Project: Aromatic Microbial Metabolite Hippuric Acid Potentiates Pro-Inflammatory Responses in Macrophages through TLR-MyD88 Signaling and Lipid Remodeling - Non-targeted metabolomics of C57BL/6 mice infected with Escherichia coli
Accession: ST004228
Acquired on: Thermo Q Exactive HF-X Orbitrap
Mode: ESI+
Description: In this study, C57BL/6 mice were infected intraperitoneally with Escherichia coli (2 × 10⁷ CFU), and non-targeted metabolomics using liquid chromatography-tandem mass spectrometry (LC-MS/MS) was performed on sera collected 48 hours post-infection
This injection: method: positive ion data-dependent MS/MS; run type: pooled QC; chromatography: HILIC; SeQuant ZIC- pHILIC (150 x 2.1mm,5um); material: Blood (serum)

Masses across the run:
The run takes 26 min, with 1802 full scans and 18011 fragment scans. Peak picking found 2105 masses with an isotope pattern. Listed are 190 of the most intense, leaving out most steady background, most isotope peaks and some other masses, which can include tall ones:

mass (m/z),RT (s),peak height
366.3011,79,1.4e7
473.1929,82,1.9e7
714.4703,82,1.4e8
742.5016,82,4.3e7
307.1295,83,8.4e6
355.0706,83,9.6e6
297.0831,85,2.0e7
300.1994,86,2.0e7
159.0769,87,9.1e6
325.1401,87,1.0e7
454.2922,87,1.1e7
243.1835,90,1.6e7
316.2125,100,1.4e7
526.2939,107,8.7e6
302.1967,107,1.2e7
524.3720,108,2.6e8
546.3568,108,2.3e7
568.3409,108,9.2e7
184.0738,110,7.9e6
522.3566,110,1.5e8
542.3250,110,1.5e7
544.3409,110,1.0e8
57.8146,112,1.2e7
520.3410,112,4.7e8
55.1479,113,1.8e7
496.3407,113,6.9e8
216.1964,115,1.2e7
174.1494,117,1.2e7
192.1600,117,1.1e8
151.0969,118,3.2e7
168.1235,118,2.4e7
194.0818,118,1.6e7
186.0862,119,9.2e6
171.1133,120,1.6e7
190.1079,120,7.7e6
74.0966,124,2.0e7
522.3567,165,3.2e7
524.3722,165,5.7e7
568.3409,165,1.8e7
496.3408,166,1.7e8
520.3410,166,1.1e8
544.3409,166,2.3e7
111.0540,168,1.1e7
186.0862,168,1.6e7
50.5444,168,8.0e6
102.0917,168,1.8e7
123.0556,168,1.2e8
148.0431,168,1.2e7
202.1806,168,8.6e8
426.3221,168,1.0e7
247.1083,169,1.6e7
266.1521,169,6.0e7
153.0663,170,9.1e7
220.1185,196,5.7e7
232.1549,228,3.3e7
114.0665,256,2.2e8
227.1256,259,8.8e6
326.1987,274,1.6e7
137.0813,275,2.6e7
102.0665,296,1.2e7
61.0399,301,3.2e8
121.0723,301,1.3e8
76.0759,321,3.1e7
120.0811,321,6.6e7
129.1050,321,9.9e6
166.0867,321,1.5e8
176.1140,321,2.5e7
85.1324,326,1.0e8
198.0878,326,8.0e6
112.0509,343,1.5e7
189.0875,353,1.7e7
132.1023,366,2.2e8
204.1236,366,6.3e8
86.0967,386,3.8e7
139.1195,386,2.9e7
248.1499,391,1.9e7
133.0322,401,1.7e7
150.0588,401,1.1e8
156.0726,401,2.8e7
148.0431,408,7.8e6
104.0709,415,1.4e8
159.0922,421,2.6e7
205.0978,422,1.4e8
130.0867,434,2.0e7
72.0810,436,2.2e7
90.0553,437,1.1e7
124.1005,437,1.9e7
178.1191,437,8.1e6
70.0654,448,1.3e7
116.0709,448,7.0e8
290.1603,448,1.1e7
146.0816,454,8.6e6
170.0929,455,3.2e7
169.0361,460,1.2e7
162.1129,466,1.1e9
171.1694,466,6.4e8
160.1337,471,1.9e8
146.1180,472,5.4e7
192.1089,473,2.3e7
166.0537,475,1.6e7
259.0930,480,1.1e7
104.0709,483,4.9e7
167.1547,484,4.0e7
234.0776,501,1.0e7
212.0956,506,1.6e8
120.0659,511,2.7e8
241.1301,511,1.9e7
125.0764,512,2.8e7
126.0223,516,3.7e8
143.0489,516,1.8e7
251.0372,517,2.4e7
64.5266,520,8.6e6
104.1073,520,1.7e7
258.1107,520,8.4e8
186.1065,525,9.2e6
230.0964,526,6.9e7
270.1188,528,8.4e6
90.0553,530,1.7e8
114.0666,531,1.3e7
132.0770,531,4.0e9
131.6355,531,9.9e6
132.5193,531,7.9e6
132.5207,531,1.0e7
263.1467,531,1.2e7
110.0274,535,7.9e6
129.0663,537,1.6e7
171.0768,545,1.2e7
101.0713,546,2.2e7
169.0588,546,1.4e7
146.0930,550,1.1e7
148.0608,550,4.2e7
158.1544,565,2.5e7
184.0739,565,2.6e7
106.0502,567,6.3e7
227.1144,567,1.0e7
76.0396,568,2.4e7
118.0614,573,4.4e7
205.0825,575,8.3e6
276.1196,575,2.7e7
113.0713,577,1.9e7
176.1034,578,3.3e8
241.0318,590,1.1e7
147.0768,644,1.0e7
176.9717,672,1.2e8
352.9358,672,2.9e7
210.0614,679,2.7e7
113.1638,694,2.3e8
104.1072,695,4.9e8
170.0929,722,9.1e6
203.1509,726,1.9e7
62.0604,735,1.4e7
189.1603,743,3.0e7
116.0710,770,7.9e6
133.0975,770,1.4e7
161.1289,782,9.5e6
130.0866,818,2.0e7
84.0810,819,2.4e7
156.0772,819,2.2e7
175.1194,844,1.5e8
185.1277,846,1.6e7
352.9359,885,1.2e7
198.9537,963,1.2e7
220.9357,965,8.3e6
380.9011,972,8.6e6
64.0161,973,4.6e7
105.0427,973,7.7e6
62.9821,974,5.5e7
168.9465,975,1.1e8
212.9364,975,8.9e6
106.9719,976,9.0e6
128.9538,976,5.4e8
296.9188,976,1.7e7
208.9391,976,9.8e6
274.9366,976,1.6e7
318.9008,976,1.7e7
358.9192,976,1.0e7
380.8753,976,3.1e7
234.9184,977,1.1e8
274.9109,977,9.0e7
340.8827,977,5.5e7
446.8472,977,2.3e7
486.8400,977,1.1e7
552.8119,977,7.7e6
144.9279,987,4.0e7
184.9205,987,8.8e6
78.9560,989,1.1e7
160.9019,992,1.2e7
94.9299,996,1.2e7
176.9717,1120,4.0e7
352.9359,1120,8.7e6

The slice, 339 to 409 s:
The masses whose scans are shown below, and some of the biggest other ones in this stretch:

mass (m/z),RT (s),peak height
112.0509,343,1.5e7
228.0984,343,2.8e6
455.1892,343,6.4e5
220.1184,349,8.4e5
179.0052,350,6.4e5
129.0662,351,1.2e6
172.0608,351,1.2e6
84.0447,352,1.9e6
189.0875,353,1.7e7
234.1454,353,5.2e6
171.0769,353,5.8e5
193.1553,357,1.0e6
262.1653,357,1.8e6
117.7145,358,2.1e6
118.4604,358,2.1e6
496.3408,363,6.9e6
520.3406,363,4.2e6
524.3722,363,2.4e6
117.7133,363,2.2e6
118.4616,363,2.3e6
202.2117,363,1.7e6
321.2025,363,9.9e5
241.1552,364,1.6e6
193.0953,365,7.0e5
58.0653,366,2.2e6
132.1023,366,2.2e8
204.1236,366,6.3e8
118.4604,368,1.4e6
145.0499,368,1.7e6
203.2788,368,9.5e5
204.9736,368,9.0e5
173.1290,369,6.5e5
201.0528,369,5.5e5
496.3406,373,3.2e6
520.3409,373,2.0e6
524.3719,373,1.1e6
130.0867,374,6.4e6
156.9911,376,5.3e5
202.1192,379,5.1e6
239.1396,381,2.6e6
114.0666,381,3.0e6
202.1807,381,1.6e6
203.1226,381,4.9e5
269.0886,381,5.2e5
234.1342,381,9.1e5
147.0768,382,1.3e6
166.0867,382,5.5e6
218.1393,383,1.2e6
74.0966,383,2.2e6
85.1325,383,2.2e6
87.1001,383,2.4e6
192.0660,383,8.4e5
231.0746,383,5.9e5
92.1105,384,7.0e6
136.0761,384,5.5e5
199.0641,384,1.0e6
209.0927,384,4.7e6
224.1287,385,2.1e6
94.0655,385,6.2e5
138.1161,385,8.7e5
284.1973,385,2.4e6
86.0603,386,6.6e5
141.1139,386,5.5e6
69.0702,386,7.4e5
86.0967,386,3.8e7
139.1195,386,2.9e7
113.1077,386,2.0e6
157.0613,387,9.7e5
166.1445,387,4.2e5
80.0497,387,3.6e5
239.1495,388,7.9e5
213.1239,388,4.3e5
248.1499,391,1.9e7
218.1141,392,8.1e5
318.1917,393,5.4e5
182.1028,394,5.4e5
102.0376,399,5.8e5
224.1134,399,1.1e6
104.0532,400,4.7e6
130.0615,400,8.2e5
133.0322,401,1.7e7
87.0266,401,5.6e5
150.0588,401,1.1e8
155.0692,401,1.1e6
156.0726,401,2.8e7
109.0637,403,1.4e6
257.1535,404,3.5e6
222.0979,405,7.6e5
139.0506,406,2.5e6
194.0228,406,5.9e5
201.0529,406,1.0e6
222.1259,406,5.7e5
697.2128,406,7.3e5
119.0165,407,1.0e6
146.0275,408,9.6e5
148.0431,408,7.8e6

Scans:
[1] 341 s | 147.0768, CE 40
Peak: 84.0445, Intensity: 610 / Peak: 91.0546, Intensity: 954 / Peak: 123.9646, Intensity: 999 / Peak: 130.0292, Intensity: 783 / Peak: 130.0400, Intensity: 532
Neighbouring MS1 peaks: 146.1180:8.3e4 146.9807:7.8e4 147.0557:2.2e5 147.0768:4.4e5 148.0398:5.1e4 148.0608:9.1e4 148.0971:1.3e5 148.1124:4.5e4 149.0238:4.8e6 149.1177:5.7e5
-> Ion formula C5H11N2O3+; adduct and structure open. This ion alone may not settle the call.

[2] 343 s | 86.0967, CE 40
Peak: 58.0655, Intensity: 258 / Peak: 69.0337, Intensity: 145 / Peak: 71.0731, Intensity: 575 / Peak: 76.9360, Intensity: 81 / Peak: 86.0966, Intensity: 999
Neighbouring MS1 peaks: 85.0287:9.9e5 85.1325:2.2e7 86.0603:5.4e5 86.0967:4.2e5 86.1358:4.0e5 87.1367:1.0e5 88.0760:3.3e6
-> Ion formula C5H12N+; adduct and structure open. May be an in-source fragment.
Peaks: 58.0655 C3H8N+ (C2H4 lost); 86.0966 C5H12N+ precursor

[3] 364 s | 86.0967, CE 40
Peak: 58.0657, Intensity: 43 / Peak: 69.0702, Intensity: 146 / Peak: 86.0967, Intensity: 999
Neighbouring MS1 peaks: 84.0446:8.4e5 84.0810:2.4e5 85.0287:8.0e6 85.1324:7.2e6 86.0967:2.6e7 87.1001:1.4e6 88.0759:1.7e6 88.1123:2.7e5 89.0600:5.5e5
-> Ion formula C5H12N+; adduct and structure open. May be an in-source fragment.
Peaks: 58.0657 C3H8N+ (C2H4 lost); 69.0702 C5H9+ (NH3 lost); 86.0967 C5H12N+ precursor

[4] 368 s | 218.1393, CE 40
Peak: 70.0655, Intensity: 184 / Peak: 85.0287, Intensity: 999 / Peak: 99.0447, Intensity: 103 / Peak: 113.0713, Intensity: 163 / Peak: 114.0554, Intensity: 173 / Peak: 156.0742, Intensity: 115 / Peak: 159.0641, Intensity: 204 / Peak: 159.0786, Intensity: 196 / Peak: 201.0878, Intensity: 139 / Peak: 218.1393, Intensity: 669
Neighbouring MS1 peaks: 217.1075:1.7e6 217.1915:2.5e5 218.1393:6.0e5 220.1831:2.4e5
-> Ion formula C10H20NO4+; adduct and structure open.
Peaks: 70.0655 C4H8N+ (C6H12O4 lost); 85.0287 C4H5O2+ (C6H15NO2 lost); 99.0447 C5H7O2+ (C5H13NO2 lost); 114.0554 C5H8NO2+ (C5H12O2 lost); 218.1393 C10H20NO4+ precursor

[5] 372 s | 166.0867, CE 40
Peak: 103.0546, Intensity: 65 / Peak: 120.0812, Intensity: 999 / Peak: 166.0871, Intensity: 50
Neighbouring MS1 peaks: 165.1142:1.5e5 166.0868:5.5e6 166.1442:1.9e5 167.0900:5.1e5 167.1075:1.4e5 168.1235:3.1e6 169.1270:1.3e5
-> Ion formula C9H12NO2+; adduct and structure open. Class: Carboxylic acids and derivatives.
Peaks: 103.0546 C8H7+ (CH5NO2 lost); 120.0812 C8H10N+ (CH2O2 lost); 166.0871 C9H12NO2+ precursor

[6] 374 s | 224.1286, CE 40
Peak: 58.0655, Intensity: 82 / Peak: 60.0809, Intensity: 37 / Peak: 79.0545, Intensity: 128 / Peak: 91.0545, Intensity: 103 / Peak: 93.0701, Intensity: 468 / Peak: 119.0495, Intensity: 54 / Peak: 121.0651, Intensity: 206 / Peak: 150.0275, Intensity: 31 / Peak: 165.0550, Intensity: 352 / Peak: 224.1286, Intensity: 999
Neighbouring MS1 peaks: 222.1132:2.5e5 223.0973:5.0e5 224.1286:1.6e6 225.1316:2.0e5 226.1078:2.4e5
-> Ion formula C12H18NO3+; adduct and structure open.
Peaks: 58.0655 C3H8N+ (C9H10O3 lost); 60.0809 C3H10N+ (C9H8O3 lost); 79.0545 C6H7+ (C6H11NO3 lost); 91.0545 C7H7+ (C5H11NO3 lost); 93.0701 C7H9+ (C5H9NO3 lost); 119.0495 C8H7O+ (C4H11NO2 lost); 121.0651 C8H9O+ (C4H9NO2 lost); 165.0550 C9H9O3+ (C3H9N lost); 224.1286 C12H18NO3+ precursor
Candidates for C12H18NO3 [M]+, with the chance of each: 10% tyrosine betaine, C[N+](C)(C)C(Cc1ccc(O)cc1)C(=O)O; 5% C[N+](C)(C)CC(OC(=O)O)c1ccccc1 (in silico); 85% not listed

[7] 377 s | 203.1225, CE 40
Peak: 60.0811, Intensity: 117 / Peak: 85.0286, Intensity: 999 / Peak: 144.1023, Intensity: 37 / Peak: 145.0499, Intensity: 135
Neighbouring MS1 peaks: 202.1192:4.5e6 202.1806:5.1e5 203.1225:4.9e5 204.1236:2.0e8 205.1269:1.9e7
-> Tentative composition C8H16N3O3+. The selected precursor is its M+1 isotope peak.

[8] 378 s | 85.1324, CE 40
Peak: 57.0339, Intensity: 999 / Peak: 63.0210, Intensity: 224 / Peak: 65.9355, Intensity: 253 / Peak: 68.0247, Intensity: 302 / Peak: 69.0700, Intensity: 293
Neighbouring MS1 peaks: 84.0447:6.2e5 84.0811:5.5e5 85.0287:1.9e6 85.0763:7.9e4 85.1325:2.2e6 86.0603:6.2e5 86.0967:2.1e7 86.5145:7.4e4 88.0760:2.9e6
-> Unknown.

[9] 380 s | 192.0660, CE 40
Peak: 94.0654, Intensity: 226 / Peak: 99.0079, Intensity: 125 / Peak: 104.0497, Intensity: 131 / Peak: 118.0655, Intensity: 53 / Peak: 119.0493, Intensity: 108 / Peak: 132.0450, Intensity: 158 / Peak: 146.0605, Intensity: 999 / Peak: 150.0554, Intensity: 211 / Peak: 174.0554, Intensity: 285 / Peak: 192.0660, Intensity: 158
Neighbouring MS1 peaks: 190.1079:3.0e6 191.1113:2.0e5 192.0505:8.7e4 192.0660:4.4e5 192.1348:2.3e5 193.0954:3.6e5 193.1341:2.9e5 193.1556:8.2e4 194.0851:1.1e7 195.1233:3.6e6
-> Likely formula C10H9NO3 ([M+H]+, ion C10H10NO3+).
Peaks: 94.0654 C6H8N+ (C4H2O3 lost); 99.0079 C4H3O3+ (C6H7N lost); 104.0497 C7H6N+ (C3H4O3 lost); 118.0655 C8H8N+ (C2H2O3 lost); 119.0493 C8H7O+ (C2H3NO2 lost); 132.0450 C8H6NO+ (C2H4O2 lost); 146.0605 C9H8NO+ (CH2O2 lost); 150.0554 C8H8NO2+ (C2H2O lost); 174.0554 C10H8NO2+ (H2O lost); 192.0660 C10H10NO3+ precursor

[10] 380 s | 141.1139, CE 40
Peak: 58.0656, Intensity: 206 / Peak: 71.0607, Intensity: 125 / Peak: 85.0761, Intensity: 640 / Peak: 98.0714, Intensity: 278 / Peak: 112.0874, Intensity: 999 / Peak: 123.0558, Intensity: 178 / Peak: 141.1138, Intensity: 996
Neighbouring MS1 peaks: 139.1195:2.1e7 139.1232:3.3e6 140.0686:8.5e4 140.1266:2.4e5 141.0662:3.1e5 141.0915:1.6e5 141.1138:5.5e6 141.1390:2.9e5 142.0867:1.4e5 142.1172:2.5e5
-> Level 2: Methenamine | C6H12N4 | [M+H]+ | C1N2CN3CN1CN(C2)C3. Class: Organoheterocyclic compounds > Triazinanes.
Peaks: 58.0656 C3H8N+ (C3H5N3 lost); 71.0607 C3H7N2+ (C3H6N2 lost); 85.0761 C4H9N2+ (C2H4N2 lost); 98.0714 C4H8N3+ (C2H5N lost); 112.0874 C5H10N3+ (CH3N lost); 141.1138 C6H13N4+ precursor

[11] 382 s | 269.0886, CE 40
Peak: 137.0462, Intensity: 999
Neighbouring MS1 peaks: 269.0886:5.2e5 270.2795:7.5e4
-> Likely formula C10H12N4O5 ([M+H]+, ion C10H13N4O5+).
Peaks: 137.0462 C5H5N4O+ (C5H8O4 lost)
Candidates for C10H12N4O5 [M+H]+, with the chance of each: 36% Inosine, O=c1nc[nH]c2c1ncn2C1OC(CO)C(O)C1O; 9% Allopurinol riboside, OCC1OC(n2ncc3c(O)ncnc32)C(O)C1O; 55% not listed

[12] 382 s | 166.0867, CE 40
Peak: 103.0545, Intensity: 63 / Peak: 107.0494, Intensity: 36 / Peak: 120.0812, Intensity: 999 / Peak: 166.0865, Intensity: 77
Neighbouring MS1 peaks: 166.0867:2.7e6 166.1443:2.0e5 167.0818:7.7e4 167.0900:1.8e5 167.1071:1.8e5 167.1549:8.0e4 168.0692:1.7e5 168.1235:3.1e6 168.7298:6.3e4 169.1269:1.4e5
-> Ion formula C9H12NO2+; adduct and structure open. Class: Carboxylic acids and derivatives.
Peaks: 103.0545 C8H7+ (CH5NO2 lost); 120.0812 C8H10N+ (CH2O2 lost); 166.0865 C9H12NO2+ precursor

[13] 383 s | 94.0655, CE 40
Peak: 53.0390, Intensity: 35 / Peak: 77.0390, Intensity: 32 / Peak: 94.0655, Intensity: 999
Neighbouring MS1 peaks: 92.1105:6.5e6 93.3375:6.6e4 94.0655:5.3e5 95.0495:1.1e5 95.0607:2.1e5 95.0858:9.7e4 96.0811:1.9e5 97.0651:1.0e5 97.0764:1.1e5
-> Ion formula C6H8N+; adduct and structure open. May be an in-source fragment.
Peaks: 53.0390 C4H5+ (C2H3N lost); 77.0390 C6H5+ (NH3 lost); 94.0655 C6H8N+ precursor

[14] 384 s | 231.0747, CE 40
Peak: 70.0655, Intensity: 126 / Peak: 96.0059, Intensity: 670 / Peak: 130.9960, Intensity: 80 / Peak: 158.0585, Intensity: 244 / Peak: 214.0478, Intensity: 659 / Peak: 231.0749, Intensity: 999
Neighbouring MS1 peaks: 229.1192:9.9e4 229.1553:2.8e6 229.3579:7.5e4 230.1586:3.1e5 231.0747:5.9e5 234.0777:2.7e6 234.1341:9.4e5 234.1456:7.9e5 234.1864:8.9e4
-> Likely Kynurenine, Nc1ccccc1C(=O)CC(N)C(=O)O (C10H12N2O3, [M+Na]+). Class: Organooxygen compounds.
Peaks: 70.0655 C4H8N+ (C6H4NNaO3 lost); 96.0059 C2H3NNaO2+ (C8H9NO lost); 158.0585 C8H9NNaO+ (C2H3NO2 lost); 214.0478 C10H9NNaO3+ (NH3 lost); 231.0749 C10H12N2NaO3+ precursor
Candidates for C10H12N2O3 [M+Na]+, with the chance of each: 86% Kynurenine, Nc1ccccc1C(=O)CC(N)C(=O)O; 14% not listed

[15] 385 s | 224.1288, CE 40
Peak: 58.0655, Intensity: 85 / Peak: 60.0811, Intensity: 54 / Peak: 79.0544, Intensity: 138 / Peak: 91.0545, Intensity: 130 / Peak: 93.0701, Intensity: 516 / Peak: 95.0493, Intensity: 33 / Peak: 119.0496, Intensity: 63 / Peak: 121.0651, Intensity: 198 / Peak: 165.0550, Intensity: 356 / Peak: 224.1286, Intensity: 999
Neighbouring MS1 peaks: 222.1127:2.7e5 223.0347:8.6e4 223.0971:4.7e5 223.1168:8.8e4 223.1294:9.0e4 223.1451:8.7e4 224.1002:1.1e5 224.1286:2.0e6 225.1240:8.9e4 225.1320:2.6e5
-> Ion formula C12H18NO3+; adduct and structure open.
Peaks: 58.0655 C3H8N+ (C9H10O3 lost); 60.0811 C3H10N+ (C9H8O3 lost); 79.0544 C6H7+ (C6H11NO3 lost); 91.0545 C7H7+ (C5H11NO3 lost); 93.0701 C7H9+ (C5H9NO3 lost); 95.0493 C6H7O+ (C6H11NO2 lost); 119.0496 C8H7O+ (C4H11NO2 lost); 121.0651 C8H9O+ (C4H9NO2 lost); 165.0550 C9H9O3+ (C3H9N lost); 224.1286 C12H18NO3+ precursor
Candidates for C12H18NO3 [M]+, with the chance of each: 10% tyrosine betaine, C[N+](C)(C)C(Cc1ccc(O)cc1)C(=O)O; 5% C[N+](C)(C)CC(OC(=O)O)c1ccccc1 (in silico); 85% not listed

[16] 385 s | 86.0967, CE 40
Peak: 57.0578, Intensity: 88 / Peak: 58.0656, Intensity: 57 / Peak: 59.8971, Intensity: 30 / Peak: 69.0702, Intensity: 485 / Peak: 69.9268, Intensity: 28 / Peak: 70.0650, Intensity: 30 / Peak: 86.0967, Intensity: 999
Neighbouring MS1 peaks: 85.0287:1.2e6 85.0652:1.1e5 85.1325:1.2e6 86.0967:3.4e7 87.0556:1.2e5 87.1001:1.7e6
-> Ion formula C5H12N+; adduct and structure open.
Peaks: 58.0656 C3H8N+ (C2H4 lost); 69.0702 C5H9+ (NH3 lost); 70.0650 C4H8N+ (CH4 lost); 86.0967 C5H12N+ precursor

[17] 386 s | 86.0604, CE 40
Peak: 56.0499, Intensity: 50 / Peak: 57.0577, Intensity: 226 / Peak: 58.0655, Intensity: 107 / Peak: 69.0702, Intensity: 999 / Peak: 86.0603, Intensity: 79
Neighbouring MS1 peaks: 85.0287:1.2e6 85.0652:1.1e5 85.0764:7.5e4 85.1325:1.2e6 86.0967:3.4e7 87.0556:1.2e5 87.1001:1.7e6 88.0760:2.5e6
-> Ion formula C4H8NO+; adduct and structure open. A better scan would help confirm this. The spectrum may be mixed.

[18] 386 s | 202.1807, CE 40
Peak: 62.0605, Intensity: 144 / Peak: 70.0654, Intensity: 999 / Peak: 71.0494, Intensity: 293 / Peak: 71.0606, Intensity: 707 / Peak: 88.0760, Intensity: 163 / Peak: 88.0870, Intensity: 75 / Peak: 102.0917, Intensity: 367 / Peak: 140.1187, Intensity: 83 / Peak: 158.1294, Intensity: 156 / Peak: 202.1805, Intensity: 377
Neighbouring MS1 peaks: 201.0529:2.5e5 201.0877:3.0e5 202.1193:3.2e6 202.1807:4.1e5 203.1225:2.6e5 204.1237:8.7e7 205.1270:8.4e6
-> Ion formula C11H24NO2+; adduct and structure open.
Peaks: 62.0605 C2H8NO+ (C9H16O lost); 70.0654 C4H8N+ (C7H16O2 lost); 71.0494 C4H7O+ (C7H17NO lost); 88.0760 C4H10NO+ (C7H14O lost); 102.0917 C5H12NO+ (C6H12O lost); 202.1805 C11H24NO2+ precursor

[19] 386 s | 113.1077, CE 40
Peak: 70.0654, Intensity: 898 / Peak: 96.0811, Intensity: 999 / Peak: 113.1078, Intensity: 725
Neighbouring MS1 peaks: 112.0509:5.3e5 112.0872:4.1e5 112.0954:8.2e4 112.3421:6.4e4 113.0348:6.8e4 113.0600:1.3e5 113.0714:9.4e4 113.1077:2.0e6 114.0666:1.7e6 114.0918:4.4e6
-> Ion formula C6H13N2+; adduct and structure open.
Peaks: 70.0654 C4H8N+ (C2H5N lost); 96.0811 C6H10N+ (NH3 lost); 113.1078 C6H13N2+ precursor
Candidates for C6H12N2 [M+H]+, with the chance of each: 6% 2,4,5-trimethyl-2,3-dihydro-1H-imidazole, CC1=C(C)NC(C)N1; 6% 5,6-dimethyl-1,2,3,6-tetrahydropyrazine, CC1=NCCNC1C; 6% 1,2,3,6,7,8-hexahydro-1,4-diazocine, C1=NCCNCCC1; 3% 1-[(2R)-pyrrolidin-2-yl]ethanimine, CC(=N)C1CCCN1; 79% not listed

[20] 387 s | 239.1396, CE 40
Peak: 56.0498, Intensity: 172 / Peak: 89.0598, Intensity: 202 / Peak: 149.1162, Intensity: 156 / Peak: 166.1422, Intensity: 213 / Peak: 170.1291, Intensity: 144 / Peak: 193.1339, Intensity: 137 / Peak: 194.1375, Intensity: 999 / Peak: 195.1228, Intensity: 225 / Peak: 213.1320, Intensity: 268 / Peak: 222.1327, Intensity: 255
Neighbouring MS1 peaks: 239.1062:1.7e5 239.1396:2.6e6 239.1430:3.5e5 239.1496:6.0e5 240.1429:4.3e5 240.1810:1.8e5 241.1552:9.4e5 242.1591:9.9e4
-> Tentative composition C12H19N2O3+. The call may need more than this one scan. Some main peaks are unassigned, so the spectrum may be mixed.

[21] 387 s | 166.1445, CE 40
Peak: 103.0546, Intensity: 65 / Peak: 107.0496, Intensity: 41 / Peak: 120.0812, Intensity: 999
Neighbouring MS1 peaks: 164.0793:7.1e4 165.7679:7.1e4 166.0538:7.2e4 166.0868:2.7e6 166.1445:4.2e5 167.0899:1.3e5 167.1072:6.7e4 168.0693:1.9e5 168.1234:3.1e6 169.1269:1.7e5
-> No confident match or formula. The spectrum may be mixed.

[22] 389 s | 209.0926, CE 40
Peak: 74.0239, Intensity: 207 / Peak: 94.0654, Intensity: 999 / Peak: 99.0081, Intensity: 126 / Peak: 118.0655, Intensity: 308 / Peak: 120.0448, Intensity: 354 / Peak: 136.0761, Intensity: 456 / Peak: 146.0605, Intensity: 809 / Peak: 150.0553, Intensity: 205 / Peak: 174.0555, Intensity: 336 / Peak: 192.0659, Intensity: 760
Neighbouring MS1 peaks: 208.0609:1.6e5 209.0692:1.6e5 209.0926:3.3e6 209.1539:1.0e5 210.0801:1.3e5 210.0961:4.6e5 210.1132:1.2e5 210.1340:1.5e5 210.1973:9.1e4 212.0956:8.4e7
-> Comes out with scan 14, and together they fit one molecule, C10H12N2O3, as [M+Na]+ there and [M+H]+ here. [M+H]+, C10H12N2O3, Nc1ccccc1C(=O)CC(N)C(=O)O, Kynurenine [level 2].
Peaks: 74.0239 C2H4NO2+ (C8H9NO lost); 94.0654 C6H8N+ (C4H5NO3 lost); 99.0081 C4H3O3+ (C6H10N2 lost); 118.0655 C8H8N+ (C2H5NO3 lost); 120.0448 C7H6NO+ (C3H7NO2 lost); 136.0761 C8H10NO+ (C2H3NO2 lost); 146.0605 C9H8NO+ (CH5NO2 lost); 150.0553 C8H8NO2+ (C2H5NO lost); 174.0555 C10H8NO2+ (H2O + NH3 lost); 192.0659 C10H10NO3+ (NH3 lost)

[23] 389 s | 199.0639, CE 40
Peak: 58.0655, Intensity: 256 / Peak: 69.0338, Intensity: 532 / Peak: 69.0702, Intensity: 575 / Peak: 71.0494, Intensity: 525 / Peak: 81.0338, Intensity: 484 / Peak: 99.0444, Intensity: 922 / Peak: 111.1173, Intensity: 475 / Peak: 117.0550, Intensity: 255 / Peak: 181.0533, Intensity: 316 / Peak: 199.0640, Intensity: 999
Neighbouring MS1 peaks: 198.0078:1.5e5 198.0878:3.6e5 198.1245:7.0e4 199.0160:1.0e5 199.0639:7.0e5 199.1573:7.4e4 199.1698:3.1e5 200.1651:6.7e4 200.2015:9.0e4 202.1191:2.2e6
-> Precursor loses H2O to 181.0533. By mass alone: 81.0338 C5H5O+, 71.0494 C4H7O+, 69.0702 C5H9+, 69.0338 C4H5O+, 58.0655 C3H8N+.

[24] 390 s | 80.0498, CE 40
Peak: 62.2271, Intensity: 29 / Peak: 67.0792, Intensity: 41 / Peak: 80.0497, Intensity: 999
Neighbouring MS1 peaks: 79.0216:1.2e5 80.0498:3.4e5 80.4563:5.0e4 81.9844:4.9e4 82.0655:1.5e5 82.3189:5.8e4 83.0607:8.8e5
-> Ion formula C5H6N+; adduct and structure open. A better scan would help confirm this.

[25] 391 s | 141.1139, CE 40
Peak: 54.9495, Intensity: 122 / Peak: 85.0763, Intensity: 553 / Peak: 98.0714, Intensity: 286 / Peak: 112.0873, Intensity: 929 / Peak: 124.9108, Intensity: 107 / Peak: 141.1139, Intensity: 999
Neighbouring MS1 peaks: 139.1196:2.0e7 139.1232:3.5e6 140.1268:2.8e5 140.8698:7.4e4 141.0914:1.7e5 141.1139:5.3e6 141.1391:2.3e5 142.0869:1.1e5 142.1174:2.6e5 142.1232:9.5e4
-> Tentatively Methenamine, C1N2CN3CN1CN(C2)C3 or a related isomer (C6H12N4, [M+H]+).
Peaks: 85.0763 C4H9N2+ (C2H4N2 lost); 98.0714 C4H8N3+ (C2H5N lost); 112.0873 C5H10N3+ (CH3N lost); 141.1139 C6H13N4+ precursor
Candidates for C6H12N4 [M+H]+, with the chance of each: 48% Methenamine, C1N2CN3CN1CN(C2)C3; 30% 1,3,5,7-tetrazatricyclo[5.1.1.13,5]decane, C1N2CN1CN1CN(C1)C2; 4% 1,3,5-triazatricyclo[3.3.1.03,7]nonan-7-amine, NC12CN3CN(CN1C3)C2; 18% not listed

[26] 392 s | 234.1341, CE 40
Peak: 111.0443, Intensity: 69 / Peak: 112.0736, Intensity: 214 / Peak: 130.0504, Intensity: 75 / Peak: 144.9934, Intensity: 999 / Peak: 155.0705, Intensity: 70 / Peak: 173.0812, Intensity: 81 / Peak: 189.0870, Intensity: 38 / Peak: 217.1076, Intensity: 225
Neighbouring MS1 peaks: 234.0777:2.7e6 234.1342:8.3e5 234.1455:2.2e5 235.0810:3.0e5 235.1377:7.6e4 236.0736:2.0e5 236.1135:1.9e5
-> Ion formula C10H20NO5+; adduct and structure open. The spectrum may be mixed.

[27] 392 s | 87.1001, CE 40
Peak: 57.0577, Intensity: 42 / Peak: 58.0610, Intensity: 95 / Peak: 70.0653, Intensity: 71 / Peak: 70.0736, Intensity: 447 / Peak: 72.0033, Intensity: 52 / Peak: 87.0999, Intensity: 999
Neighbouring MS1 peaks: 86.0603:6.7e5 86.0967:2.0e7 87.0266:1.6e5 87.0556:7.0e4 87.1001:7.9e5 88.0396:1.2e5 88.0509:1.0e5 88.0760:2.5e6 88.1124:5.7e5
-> Tentative composition C5H12N+. The selected precursor is its M+1 isotope peak.

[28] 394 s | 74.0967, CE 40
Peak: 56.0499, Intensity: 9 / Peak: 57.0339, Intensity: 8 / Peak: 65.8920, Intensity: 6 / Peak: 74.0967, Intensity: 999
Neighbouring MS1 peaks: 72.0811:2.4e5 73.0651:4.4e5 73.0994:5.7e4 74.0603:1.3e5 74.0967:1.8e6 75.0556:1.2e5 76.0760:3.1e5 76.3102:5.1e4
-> Ion formula C4H12N+; adduct and structure open.

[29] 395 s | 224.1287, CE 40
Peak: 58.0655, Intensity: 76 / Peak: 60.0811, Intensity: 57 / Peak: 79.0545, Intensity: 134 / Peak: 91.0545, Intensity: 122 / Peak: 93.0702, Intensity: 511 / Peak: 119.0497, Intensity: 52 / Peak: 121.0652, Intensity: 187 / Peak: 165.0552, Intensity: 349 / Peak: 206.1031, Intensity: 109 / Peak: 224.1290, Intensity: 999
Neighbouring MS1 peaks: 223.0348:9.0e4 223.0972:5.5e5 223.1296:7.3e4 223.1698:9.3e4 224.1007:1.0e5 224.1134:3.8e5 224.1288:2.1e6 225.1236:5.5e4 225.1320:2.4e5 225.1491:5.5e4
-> Ion formula C12H18NO3+; adduct and structure open.
Peaks: 58.0655 C3H8N+ (C9H10O3 lost); 60.0811 C3H10N+ (C9H8O3 lost); 79.0545 C6H7+ (C6H11NO3 lost); 91.0545 C7H7+ (C5H11NO3 lost); 93.0702 C7H9+ (C5H9NO3 lost); 119.0497 C8H7O+ (C4H11NO2 lost); 121.0652 C8H9O+ (C4H9NO2 lost); 165.0552 C9H9O3+ (C3H9N lost); 224.1290 C12H18NO3+ precursor
Candidates for C12H18NO3 [M]+, with the chance of each: 10% tyrosine betaine, C[N+](C)(C)C(Cc1ccc(O)cc1)C(=O)O; 5% C[N+](C)(C)CC(OC(=O)O)c1ccccc1 (in silico); 85% not listed

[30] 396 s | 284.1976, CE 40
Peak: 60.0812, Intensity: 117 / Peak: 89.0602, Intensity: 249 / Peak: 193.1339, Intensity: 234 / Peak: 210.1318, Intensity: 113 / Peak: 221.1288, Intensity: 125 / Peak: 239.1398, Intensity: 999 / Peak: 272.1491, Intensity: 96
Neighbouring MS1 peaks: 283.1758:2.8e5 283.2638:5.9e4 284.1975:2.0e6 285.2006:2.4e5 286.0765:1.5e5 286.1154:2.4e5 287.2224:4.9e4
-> Tentative composition C14H26N3O3+.
Peaks: 60.0812 C3H10N+; 193.1339 C11H17N2O+ (C3H9NO2 lost); 221.1288 C12H17N2O2+; 239.1398 C12H19N2O3+ (C2H7N lost)

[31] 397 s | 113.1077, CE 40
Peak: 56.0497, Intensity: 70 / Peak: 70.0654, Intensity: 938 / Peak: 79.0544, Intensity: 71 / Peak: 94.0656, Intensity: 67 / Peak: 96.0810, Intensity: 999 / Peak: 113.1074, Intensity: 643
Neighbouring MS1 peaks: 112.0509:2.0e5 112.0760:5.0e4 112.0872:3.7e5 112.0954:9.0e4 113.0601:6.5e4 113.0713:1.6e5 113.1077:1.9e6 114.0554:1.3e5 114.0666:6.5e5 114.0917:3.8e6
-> Ion formula C6H13N2+; adduct and structure open.
Peaks: 56.0497 C3H6N+ (C3H7N lost); 70.0654 C4H8N+ (C2H5N lost); 96.0810 C6H10N+ (NH3 lost); 113.1074 C6H13N2+ precursor

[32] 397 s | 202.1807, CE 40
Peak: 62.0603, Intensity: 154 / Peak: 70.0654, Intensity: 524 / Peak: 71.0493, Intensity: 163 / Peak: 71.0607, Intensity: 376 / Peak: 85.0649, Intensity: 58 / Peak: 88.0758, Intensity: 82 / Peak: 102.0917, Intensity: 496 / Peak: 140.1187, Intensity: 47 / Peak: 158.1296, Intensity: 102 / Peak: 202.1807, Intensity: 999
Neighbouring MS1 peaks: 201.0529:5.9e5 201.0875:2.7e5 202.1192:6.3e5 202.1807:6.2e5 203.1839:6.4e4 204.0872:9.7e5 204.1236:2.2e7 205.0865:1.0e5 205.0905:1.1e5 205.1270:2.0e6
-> Ion formula C11H24NO2+; adduct and structure open.
Peaks: 62.0603 C2H8NO+ (C9H16O lost); 70.0654 C4H8N+ (C7H16O2 lost); 71.0493 C4H7O+ (C7H17NO lost); 85.0649 C5H9O+ (C6H15NO lost); 88.0758 C4H10NO+ (C7H14O lost); 102.0917 C5H12NO+ (C6H12O lost); 202.1807 C11H24NO2+ precursor

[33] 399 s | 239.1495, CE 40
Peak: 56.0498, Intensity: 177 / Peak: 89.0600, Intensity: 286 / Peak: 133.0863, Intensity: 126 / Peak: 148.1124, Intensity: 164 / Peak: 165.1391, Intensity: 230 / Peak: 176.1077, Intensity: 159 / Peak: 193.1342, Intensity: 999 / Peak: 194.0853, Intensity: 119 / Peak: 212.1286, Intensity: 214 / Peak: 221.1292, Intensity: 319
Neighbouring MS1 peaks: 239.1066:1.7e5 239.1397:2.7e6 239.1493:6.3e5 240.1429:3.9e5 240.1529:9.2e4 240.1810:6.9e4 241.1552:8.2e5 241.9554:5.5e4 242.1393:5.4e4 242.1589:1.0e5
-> Tentative composition C10H23O6+. A better scan would help confirm this. Some main peaks are unassigned, so the spectrum may be mixed. The spectrum may be mixed.

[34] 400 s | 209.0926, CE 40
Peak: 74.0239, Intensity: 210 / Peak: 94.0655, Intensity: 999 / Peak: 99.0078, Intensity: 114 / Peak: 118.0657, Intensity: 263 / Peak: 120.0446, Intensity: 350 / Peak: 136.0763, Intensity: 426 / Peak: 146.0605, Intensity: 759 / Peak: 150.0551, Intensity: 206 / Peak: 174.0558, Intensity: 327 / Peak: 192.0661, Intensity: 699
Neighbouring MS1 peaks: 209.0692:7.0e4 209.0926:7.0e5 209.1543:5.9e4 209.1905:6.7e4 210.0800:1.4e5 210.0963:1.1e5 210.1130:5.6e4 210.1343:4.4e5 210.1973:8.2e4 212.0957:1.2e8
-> This mass peaks at the same time as that of scan 14, and together they fit one molecule, C10H12N2O3, as [M+Na]+ there and [M+H]+ here. Neutral formula C10H12N2O3 ([M+H]+); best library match Kynurenine, SMILES Nc1ccccc1C(=O)CC(N)C(=O)O.
Peaks: 74.0239 C2H4NO2+ (C8H9NO lost); 94.0655 C6H8N+ (C4H5NO3 lost); 99.0078 C4H3O3+ (C6H10N2 lost); 118.0657 C8H8N+ (C2H5NO3 lost); 120.0446 C7H6NO+ (C3H7NO2 lost); 136.0763 C8H10NO+ (C2H3NO2 lost); 146.0605 C9H8NO+ (CH5NO2 lost); 150.0551 C8H8NO2+ (C2H5NO lost); 174.0558 C10H8NO2+ (H2O + NH3 lost); 192.0661 C10H10NO3+ (NH3 lost)

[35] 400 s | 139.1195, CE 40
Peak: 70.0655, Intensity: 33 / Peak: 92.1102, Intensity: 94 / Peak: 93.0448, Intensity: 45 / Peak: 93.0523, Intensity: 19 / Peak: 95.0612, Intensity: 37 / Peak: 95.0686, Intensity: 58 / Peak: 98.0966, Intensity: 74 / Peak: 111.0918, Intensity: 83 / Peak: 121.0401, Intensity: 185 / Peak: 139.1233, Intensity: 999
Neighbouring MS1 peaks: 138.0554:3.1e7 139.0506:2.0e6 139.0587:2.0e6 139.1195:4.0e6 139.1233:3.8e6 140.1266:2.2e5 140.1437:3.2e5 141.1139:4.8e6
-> Unassigned. The spectrum may be mixed.

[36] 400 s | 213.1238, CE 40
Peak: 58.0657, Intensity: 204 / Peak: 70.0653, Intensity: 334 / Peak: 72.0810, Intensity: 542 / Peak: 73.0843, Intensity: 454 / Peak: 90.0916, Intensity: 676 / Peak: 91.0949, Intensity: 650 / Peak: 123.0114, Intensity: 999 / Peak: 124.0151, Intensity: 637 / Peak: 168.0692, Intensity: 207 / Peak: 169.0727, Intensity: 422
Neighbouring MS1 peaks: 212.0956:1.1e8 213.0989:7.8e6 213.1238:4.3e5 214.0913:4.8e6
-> Tentative composition C10H17N2O3+. The call may need more than this one scan. The spectrum may be mixed.

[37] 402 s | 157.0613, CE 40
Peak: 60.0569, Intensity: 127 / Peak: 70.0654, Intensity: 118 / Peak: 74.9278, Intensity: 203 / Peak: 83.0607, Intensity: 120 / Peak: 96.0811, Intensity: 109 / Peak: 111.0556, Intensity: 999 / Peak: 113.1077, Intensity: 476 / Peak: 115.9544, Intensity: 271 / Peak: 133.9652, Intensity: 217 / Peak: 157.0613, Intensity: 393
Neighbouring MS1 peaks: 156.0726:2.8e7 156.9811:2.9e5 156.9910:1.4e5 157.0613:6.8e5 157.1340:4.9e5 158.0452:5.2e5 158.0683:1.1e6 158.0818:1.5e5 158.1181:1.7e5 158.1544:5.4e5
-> Tentatively O=C(O)C(O)Cc1c[nH]cn1 (C6H8N2O3, [M+H]+). The spectrum may be mixed.

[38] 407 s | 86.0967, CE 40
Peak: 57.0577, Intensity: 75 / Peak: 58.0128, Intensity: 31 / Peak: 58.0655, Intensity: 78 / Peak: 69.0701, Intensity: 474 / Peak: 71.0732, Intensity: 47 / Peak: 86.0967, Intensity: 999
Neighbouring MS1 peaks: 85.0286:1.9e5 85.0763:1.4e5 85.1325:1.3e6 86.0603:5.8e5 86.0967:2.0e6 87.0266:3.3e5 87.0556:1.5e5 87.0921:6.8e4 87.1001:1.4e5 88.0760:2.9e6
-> Ion formula C5H12N+; adduct and structure open. May be an in-source fragment.
Peaks: 58.0655 C3H8N+ (C2H4 lost); 69.0701 C5H9+ (NH3 lost); 86.0967 C5H12N+ precursor

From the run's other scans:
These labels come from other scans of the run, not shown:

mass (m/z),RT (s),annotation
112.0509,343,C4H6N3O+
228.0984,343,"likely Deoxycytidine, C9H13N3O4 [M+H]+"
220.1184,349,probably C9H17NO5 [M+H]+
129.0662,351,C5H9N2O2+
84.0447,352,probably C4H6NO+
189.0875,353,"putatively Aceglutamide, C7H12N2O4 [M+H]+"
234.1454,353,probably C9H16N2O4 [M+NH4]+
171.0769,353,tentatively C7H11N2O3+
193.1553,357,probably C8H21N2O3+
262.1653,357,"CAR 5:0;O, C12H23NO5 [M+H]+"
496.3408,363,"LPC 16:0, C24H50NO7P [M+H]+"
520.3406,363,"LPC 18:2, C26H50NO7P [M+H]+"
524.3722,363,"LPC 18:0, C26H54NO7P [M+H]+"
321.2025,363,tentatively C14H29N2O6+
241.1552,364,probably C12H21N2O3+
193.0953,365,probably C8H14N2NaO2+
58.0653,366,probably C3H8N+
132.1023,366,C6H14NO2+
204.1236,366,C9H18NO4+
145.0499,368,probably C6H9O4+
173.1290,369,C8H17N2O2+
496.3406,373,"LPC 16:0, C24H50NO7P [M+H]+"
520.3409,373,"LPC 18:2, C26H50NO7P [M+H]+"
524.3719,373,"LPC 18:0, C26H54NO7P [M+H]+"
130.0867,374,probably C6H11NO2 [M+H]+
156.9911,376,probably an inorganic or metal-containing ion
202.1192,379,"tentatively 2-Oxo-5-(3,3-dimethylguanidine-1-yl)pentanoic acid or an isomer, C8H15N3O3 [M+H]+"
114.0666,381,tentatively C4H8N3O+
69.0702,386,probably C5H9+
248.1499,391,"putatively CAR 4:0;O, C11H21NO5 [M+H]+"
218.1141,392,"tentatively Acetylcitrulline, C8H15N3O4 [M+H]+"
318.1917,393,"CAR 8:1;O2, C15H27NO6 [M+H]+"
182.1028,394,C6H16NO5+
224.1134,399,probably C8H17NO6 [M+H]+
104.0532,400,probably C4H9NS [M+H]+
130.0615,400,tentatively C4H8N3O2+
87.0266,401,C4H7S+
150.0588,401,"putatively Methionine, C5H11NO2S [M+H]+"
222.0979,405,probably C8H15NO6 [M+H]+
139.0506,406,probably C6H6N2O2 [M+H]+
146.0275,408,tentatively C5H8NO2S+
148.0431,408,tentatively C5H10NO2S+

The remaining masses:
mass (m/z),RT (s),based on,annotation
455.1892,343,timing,probably [2M+H]+ of the molecule that gives 228.0984 (likely Deoxycytidine)
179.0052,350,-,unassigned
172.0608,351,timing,probably [M+H-NH3]+ of the molecule that gives 189.0875 (putatively Aceglutamide)
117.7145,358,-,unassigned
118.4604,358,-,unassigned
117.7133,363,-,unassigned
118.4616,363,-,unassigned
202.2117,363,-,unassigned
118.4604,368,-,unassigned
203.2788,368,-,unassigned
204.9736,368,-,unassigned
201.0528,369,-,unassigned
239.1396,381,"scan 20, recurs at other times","tentatively C12H19N2O3+ (the spectrum may be mixed) (perhaps background, or a peak's tail)"
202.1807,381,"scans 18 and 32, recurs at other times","C11H24NO2+ (perhaps background, or a peak's tail)"
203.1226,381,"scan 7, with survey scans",probably an isotope peak of 202.1192
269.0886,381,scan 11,probably C10H12N4O5 [M+H]+
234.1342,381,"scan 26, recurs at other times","probably C10H20NO5+ (the spectrum may be mixed) (perhaps background, or a peak's tail)"
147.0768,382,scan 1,probably C5H11N2O3+
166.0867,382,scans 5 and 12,C9H12NO2+
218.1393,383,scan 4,C10H20NO4+
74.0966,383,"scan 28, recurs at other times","probably C4H12N+ (perhaps background, or a peak's tail)"
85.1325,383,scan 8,unassigned
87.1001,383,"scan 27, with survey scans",probably an isotope peak of 86.0967
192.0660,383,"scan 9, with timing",probably [M+H-NH3]+ of the molecule that gives 209.0927 (putatively Kynurenine)
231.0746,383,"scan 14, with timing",probably [M+Na]+ of the molecule that gives 209.0927 (putatively Kynurenine)
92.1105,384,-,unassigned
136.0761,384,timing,probably an in-source fragment of the molecule that gives 209.0927 (putatively Kynurenine)
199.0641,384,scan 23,unassigned
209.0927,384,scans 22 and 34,"putatively Kynurenine, C10H12N2O3 [M+H]+"
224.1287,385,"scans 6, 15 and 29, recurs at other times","C12H18NO3+ (perhaps background, or a peak's tail)"
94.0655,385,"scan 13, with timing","C6H8N+, probably an in-source fragment of the molecule that gives 209.0927 (putatively Kynurenine)"
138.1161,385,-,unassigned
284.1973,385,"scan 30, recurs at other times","tentatively C14H26N3O3+ (perhaps background, or a peak's tail)"
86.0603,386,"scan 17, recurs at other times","probably C4H8NO+ (the spectrum may be mixed) (perhaps background, or a peak's tail)"
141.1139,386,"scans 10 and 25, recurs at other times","putatively Methenamine, C6H12N4 [M+H]+, usually a lab contaminant (perhaps background, or a peak's tail)"
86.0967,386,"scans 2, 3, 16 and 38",C5H12N+
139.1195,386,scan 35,unassigned
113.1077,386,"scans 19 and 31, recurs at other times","C6H13N2+ (perhaps background, or a peak's tail)"
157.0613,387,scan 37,"tentatively O=C(O)C(O)Cc1c[nH]cn1, C6H8N2O3 [M+H]+ (the spectrum may be mixed)"
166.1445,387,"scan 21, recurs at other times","unassigned (perhaps background, or a peak's tail)"
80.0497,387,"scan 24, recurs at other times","probably C5H6N+ (perhaps background, or a peak's tail)"
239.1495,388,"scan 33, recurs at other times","tentatively C10H23O6+ (the spectrum may be mixed) (perhaps background, or a peak's tail)"
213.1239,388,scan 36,tentatively C10H17N2O3+ (the spectrum may be mixed)
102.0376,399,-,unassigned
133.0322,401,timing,probably [M+H-NH3]+ of the molecule that gives 150.0588 (putatively Methionine)
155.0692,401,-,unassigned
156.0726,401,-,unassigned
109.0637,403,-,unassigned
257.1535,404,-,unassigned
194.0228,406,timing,probably [M+2Na-H]+ of the molecule that gives 150.0588 (putatively Methionine)
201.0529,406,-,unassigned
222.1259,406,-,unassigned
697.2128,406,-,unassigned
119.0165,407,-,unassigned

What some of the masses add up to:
- At 343 s, 2 masses probably come from one molecule, likely Deoxycytidine (C9H13N3O4): 228.0984 [M+H]+ and 455.1892 [2M+H]+.
- At 353 s, 2 masses probably come from one molecule, putatively Aceglutamide (C7H12N2O4): 189.0875 [M+H]+ and 172.0608 [M+H-NH3]+.
- At 384 s, 5 masses probably come from one molecule, putatively Kynurenine (C10H12N2O3): 209.0927 [M+H]+, 231.0746 [M+Na]+, 192.0660 [M+H-NH3]+, 94.0655 fragment and 136.0761 fragment.
- At 401 s, 3 masses probably come from one molecule, putatively Methionine (C5H11NO2S): 150.0588 [M+H]+, 194.0228 [M+2Na-H]+ and 133.0322 [M+H-NH3]+.